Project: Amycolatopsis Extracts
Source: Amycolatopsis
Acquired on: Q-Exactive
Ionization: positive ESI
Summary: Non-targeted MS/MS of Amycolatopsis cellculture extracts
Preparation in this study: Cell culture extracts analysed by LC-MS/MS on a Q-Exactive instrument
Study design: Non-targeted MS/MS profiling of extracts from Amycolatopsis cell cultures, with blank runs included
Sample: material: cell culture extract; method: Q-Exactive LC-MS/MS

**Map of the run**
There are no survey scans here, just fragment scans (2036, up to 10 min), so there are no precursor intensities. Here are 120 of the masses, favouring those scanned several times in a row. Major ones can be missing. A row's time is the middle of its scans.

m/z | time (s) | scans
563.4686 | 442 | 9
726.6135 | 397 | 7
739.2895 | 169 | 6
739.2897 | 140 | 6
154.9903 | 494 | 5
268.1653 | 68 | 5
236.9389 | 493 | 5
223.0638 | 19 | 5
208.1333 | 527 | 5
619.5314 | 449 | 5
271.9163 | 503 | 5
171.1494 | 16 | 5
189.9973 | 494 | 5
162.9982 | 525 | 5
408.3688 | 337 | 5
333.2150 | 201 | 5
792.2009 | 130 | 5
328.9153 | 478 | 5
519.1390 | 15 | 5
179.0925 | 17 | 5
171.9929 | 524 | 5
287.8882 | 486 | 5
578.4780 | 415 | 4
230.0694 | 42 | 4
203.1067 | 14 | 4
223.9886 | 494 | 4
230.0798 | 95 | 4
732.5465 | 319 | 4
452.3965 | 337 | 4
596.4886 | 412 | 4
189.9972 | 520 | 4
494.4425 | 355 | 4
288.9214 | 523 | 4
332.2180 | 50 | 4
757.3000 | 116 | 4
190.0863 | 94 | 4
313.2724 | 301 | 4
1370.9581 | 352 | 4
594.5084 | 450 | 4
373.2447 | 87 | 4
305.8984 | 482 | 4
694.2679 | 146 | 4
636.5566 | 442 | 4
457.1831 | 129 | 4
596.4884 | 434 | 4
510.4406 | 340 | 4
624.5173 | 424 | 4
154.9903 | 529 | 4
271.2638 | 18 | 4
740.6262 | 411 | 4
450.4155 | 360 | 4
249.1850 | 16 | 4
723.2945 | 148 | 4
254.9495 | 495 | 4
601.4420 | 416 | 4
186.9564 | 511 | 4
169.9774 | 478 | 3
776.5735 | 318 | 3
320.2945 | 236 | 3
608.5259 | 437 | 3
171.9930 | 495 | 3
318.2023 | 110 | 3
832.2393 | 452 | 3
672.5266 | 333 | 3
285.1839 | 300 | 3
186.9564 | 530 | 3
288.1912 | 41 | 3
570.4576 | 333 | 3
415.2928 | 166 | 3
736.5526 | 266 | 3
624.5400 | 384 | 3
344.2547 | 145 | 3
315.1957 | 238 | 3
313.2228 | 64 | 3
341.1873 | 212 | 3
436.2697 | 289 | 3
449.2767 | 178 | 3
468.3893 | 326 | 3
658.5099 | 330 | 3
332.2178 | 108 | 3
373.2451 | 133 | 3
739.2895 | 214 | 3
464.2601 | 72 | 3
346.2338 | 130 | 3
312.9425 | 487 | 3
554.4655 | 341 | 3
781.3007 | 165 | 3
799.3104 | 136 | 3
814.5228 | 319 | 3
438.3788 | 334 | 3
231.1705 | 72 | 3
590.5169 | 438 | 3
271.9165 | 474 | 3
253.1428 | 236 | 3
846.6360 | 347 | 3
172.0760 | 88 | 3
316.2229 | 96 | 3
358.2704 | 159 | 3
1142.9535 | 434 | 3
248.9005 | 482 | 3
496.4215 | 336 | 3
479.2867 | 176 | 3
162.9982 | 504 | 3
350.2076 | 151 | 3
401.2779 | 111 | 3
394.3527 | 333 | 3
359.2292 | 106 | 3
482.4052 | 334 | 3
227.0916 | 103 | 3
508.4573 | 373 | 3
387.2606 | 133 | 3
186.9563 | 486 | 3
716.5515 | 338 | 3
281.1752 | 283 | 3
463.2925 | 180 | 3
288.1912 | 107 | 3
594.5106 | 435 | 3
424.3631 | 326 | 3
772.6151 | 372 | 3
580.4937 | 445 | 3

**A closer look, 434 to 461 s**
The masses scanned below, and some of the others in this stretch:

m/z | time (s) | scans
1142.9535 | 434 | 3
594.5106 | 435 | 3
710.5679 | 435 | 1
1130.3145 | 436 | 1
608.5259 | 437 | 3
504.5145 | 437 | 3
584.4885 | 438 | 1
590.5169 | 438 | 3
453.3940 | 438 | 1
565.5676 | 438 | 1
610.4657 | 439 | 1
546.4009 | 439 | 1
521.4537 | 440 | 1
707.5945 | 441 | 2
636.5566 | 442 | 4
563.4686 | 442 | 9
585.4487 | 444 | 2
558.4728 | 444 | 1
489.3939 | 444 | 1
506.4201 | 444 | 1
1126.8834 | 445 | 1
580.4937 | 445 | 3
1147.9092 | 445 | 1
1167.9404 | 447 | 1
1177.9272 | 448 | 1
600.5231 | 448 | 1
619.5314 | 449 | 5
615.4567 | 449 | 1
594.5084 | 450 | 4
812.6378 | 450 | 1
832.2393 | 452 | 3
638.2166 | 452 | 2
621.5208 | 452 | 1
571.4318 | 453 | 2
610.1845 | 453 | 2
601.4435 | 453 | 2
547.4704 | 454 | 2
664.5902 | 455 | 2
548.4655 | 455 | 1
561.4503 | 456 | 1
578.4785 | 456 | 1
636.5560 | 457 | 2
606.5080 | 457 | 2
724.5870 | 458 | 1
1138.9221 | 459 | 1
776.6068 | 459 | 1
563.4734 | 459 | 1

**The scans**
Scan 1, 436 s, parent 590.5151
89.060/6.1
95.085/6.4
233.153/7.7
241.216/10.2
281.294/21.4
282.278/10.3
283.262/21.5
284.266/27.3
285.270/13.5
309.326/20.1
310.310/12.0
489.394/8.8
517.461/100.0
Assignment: Ion formula probably C37H68NO4+. This ion alone may not settle the call. Estimated probability 0.78.

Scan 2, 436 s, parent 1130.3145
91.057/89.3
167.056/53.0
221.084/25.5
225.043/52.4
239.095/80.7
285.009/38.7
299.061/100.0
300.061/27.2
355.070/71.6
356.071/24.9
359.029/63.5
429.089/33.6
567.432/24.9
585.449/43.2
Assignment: Likely siloxane background ion. Estimated probability 0.95.

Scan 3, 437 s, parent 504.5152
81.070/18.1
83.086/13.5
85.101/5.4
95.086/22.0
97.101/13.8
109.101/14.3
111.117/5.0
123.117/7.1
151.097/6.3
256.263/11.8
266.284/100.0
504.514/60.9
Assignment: Fragment formulas: 266.284 C18H36N+, 109.101 C8H13+, 97.101 C7H13+, 95.086 C7H11+, 83.086 C6H11+, 81.070 C6H9+. [M+H]+ of C34H65NO; a weak lead is N-[(9Z,12Z)-octadeca-9,12-dienyl]hexadecanamide, CCCCCC=CCC=CCCCCCCCCNC(=O)CCCCCCCCCCCCCCC or something close to it. Estimated probability 0.62. Likely class: Fatty Acyls.

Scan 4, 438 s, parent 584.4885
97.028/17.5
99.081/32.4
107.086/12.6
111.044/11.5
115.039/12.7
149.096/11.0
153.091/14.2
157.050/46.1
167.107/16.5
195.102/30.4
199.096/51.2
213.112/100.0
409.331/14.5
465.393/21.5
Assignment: C34H66NO6+; most likely C34H62O6 as [M+NH4]+. No structure assigned. Estimated probability 0.82.

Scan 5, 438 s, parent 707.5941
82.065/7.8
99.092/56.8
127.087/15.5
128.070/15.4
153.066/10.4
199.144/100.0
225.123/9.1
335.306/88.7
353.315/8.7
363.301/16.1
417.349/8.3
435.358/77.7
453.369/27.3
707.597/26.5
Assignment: Small ions: 153.066 C7H9N2O2+, 99.092 C5H11N2+, 82.065 C5H8N+. Tentative formulas, best first: C42H79N2O6+, score 0.29.

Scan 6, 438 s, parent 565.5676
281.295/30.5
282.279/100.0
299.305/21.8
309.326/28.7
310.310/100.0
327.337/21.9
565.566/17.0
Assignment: Fragments: 310.310 C20H40NO+, 282.279 C18H36NO+, 281.295 C18H37N2+. [M+H]+ of C36H72N2O2; probably N-[2-(hexadecanoylamino)ethyl]octadecanamide, CCCCCCCCCCCCCCCCCC(=O)NCCNC(=O)CCCCCCCCCCCCCCC or a near isomer. Estimated probability 0.73.

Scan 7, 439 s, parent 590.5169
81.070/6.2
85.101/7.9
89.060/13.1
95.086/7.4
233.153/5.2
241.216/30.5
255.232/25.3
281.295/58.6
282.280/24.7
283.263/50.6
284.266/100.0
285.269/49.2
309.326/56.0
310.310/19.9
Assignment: Small ions: 95.086 C7H11+, 89.060 C4H9O2+, 85.101 C6H13+, 81.070 C6H9+.

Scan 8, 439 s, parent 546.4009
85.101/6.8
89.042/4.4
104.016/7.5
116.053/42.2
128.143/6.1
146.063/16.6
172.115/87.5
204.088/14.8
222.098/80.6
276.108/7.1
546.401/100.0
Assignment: Small ions: 128.143 C8H18N+, 85.101 C6H13+. Tentative formulas, best first: C30H60NO3S2+, score 0.22.

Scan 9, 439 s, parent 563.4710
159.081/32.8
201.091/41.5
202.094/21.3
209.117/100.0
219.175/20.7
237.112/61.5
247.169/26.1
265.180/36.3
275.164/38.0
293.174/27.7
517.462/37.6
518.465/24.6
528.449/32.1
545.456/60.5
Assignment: Not annotated.

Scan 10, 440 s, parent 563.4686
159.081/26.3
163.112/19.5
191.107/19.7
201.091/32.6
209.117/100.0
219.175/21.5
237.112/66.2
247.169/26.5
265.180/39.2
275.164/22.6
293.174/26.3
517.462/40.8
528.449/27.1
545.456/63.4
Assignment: Neutral losses: CH2O2 to 517.462. C35H63O5+; most likely C35H62O5 as [M+H]+. No structure assigned. This scan alone may not settle the call. Estimated probability 0.78.

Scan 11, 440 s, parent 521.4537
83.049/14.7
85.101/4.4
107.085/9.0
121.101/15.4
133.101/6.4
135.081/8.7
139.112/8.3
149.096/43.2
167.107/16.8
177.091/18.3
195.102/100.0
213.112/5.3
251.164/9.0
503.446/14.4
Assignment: Ion formula probably C33H61O4+. Estimated probability 0.65.

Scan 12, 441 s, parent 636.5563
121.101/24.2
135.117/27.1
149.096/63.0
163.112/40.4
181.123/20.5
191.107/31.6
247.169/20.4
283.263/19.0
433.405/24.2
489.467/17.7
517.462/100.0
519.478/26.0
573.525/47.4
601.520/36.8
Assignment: C39H74NO5+; most likely C39H70O5 as [M+NH4]+. No structure assigned. Estimated probability 0.82.

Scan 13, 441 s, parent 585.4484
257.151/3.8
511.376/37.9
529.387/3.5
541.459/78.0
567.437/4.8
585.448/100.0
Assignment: Elutes with scan 10, and together they fit one molecule, C35H62O5, as [M+H]+ there and [M+Na]+ here. So this ion is probably C35H62NaO5+.

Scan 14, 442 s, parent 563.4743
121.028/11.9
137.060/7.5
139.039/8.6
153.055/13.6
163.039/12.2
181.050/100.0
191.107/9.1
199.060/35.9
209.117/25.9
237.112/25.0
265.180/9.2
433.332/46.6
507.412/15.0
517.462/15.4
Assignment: Neutral losses: C4H8 to 507.412. Small ions: 153.055 C8H9O3+.

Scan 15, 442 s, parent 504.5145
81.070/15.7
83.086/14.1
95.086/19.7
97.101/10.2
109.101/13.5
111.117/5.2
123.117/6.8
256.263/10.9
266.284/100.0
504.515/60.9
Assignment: [M+H]+ of C34H65NO; a weak lead is N-[(9Z,12Z)-octadeca-9,12-dienyl]hexadecanamide, CCCCCC=CCC=CCCCCCCCCNC(=O)CCCCCCCCCCCCCCC or something close to it. Estimated probability 0.52.

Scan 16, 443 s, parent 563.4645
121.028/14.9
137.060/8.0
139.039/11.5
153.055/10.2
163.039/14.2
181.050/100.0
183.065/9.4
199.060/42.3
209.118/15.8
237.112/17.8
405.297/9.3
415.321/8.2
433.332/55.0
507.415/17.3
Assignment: C35H63O5+; most likely C35H62O5 as [M+H]+. No structure assigned. This scan alone may not settle the call. Estimated probability 0.78.

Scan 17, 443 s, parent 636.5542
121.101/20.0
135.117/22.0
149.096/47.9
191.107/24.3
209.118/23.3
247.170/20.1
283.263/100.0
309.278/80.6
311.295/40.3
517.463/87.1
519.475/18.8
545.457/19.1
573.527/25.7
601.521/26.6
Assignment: C39H74NO5+; most likely C39H70O5 as [M+NH4]+. No structure assigned. Estimated probability 0.87.

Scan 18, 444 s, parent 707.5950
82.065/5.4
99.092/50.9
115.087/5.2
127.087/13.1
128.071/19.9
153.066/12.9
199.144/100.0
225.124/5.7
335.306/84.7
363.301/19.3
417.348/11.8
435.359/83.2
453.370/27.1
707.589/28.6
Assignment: Small ions: 128.071 C6H10NO2+, 127.087 C6H11N2O+, 115.087 C5H11N2O+, 99.092 C5H11N2+, 82.065 C5H8N+. Tentative formulas, best first: C42H79N2O6+, score 0.19.

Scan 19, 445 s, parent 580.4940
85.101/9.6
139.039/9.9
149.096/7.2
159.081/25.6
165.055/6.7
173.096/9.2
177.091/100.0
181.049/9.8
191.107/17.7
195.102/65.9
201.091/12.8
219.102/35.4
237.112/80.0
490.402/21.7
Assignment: Elutes with scan 10, and the two masses fit one molecule, C35H62O5, as [M+H]+ there and [M+NH4]+ here. The ion is then C35H66NO5+.

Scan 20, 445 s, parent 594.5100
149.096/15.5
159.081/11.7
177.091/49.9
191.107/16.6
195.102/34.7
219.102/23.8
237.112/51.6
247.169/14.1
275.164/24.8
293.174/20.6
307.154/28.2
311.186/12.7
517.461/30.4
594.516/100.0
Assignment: Small ions: 149.096 C10H13O+. Tentative formulas, best first: C36H68NO5+, score 0.86.

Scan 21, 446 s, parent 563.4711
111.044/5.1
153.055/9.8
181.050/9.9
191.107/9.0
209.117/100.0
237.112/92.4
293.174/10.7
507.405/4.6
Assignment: C35H63O5+; most likely C35H62O5 as [M+H]+. No structure assigned. Estimated probability 0.97.

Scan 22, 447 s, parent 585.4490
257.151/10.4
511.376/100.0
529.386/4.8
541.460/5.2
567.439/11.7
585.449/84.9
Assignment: Elutes with scan 10, and the two masses fit one molecule, C35H62O5, as [M+H]+ there and [M+Na]+ here. So this ion is probably C35H62NaO5+.

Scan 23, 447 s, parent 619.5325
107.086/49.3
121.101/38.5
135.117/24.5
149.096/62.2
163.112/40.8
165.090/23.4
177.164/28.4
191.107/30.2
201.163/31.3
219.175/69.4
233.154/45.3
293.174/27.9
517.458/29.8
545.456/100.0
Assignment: Tentative formulas, best first: C39H71O5+, score 0.77. If right, neutral C39H70O5, [M+H]+. If C39H71O5+: fragment formulas: 545.456 C35H61O4+, 233.154 C15H21O2+, 219.175 C15H23O+, 163.112 C11H15O+, 149.096 C10H13O+, 107.086 C8H11+.

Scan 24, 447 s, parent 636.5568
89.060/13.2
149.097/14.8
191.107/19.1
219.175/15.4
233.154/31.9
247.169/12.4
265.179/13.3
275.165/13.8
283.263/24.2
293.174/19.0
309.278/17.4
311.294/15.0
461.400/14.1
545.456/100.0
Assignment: C39H74NO5+; most likely C39H70O5 as [M+NH4]+. No structure assigned. Estimated probability 0.80.

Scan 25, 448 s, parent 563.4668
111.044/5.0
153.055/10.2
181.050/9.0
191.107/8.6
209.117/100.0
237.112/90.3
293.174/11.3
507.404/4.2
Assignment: Ion formula C35H63O5+; adduct and structure open. Estimated probability 0.98.

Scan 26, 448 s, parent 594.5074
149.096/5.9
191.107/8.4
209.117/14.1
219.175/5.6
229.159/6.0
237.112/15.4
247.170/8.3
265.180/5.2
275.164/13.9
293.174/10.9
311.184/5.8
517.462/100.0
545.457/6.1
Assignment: Peaks explained: 517.462 C34H61O3+, 237.112 C13H17O4+. C36H68NO5+; most likely C36H64O5 as [M+NH4]+. No structure assigned. Estimated probability 0.97.

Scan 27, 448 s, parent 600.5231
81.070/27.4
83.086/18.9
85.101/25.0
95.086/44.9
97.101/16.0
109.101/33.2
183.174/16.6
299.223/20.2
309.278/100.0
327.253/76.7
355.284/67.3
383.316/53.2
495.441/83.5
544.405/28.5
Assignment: Fragments: 495.441 C31H59O4+, 309.278 C20H37O2+. Lipid: TG 32:0 (C35H66O6, [M+NH4]+).

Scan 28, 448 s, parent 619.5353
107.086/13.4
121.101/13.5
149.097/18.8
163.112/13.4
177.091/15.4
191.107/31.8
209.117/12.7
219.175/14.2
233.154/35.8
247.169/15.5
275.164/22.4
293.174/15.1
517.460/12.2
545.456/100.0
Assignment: Small ions: 163.112 C11H15O+, 149.097 C10H13O+, 121.101 C9H13+, 107.086 C8H11+.

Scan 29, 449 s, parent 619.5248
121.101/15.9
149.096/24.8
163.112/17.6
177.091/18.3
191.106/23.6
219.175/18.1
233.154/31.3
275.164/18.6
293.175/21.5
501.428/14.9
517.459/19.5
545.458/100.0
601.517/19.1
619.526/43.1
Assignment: Small ions: 149.096 C10H13O+, 121.101 C9H13+.

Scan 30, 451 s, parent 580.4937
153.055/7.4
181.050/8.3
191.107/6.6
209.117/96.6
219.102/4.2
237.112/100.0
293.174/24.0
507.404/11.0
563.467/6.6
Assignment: Comes out with scan 10, and the two masses fit one molecule, C35H62O5, as [M+H]+ there and [M+NH4]+ here. That would make the ion C35H66NO5+.

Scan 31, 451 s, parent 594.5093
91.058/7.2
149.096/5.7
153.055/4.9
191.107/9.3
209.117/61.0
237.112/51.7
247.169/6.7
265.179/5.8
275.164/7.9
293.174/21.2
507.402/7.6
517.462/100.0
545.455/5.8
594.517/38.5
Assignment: Assigned product ions: 517.462 C34H61O3+, 293.174 C17H25O4+, 237.112 C13H17O4+, 209.117 C12H17O3+. C36H68NO5+; most likely C36H64O5 as [M+NH4]+. No structure assigned. Estimated probability 0.97.

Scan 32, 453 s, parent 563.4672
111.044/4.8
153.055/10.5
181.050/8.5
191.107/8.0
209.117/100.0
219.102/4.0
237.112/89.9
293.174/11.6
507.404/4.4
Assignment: Ion formula C35H63O5+; adduct and structure open. Estimated probability 0.98.

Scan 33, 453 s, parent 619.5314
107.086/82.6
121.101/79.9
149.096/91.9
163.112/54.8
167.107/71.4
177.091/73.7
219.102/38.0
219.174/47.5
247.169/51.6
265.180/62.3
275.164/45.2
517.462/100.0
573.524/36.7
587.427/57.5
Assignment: Ion formula probably C39H71O5+. This ion alone may not settle the call. Estimated probability 0.72.

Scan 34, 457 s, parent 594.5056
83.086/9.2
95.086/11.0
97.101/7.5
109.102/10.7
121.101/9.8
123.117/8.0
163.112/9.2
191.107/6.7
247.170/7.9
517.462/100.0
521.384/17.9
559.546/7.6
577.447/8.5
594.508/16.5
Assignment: C36H68NO5+; most likely C36H64O5 as [M+NH4]+. No structure assigned. This scan alone may not settle the call. Estimated probability 0.70.

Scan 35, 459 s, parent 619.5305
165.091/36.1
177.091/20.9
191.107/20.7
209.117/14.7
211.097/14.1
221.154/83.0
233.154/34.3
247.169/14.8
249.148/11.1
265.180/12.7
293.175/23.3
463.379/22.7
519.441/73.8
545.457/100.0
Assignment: Fragment formulas: 545.457 C35H61O4+, 519.441 C33H59O4+, 221.154 C14H21O2+, 165.091 C10H13O2+. Ion formula probably C39H71O5+. Estimated probability 0.82.

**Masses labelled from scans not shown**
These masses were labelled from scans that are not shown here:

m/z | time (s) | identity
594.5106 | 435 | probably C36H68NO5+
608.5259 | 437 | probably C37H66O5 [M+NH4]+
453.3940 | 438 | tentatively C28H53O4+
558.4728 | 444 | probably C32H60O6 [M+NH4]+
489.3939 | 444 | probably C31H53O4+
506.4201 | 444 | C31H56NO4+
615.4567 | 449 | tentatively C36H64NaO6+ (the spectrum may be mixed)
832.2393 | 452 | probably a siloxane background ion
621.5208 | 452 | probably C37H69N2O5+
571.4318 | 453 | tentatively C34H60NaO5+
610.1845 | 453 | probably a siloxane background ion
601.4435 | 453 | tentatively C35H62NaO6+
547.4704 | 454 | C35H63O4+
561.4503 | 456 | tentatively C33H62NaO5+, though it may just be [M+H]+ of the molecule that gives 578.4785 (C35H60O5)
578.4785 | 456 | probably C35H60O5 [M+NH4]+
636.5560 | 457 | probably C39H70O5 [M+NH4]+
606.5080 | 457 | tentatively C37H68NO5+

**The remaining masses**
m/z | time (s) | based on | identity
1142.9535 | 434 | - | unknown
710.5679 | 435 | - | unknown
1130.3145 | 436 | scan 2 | probably a siloxane background ion
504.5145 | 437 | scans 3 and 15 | tentatively N-[(9Z,12Z)-octadeca-9,12-dienyl]hexadecanamide or an isomer, C34H65NO [M+H]+
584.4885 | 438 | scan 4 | probably C34H62O6 [M+NH4]+
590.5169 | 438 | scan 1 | tentatively C37H68NO4+
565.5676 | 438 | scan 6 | likely N-[2-(hexadecanoylamino)ethyl]octadecanamide or an isomer, C36H72N2O2 [M+H]+, usually a lab contaminant
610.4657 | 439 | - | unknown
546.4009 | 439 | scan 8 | unknown
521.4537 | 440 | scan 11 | tentatively C33H61O4+
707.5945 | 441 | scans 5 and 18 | unknown
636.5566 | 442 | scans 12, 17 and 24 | probably C39H70O5 [M+NH4]+
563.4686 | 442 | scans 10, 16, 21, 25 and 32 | probably C35H62O5 [M+H]+
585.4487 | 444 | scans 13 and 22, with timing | probably [M+Na]+ of the molecule that gives 563.4686 (C35H62O5)
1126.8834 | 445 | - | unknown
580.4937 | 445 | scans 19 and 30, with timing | probably [M+NH4]+ of the molecule that gives 563.4686 (C35H62O5)
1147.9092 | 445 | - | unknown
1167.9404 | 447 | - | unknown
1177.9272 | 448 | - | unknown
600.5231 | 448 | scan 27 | TG 32:0, C35H66O6 [M+NH4]+
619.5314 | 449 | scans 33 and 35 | tentatively C39H71O5+
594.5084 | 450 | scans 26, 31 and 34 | probably C36H64O5 [M+NH4]+
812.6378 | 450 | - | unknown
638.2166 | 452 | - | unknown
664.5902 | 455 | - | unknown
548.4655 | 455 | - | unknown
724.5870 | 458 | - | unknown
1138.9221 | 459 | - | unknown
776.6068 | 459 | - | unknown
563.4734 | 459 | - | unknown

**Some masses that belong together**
- At 442 s, 3 masses probably come from one molecule, C35H62O5: 563.4686 [M+H]+, 585.4487 [M+Na]+ and 580.4937 [M+NH4]+.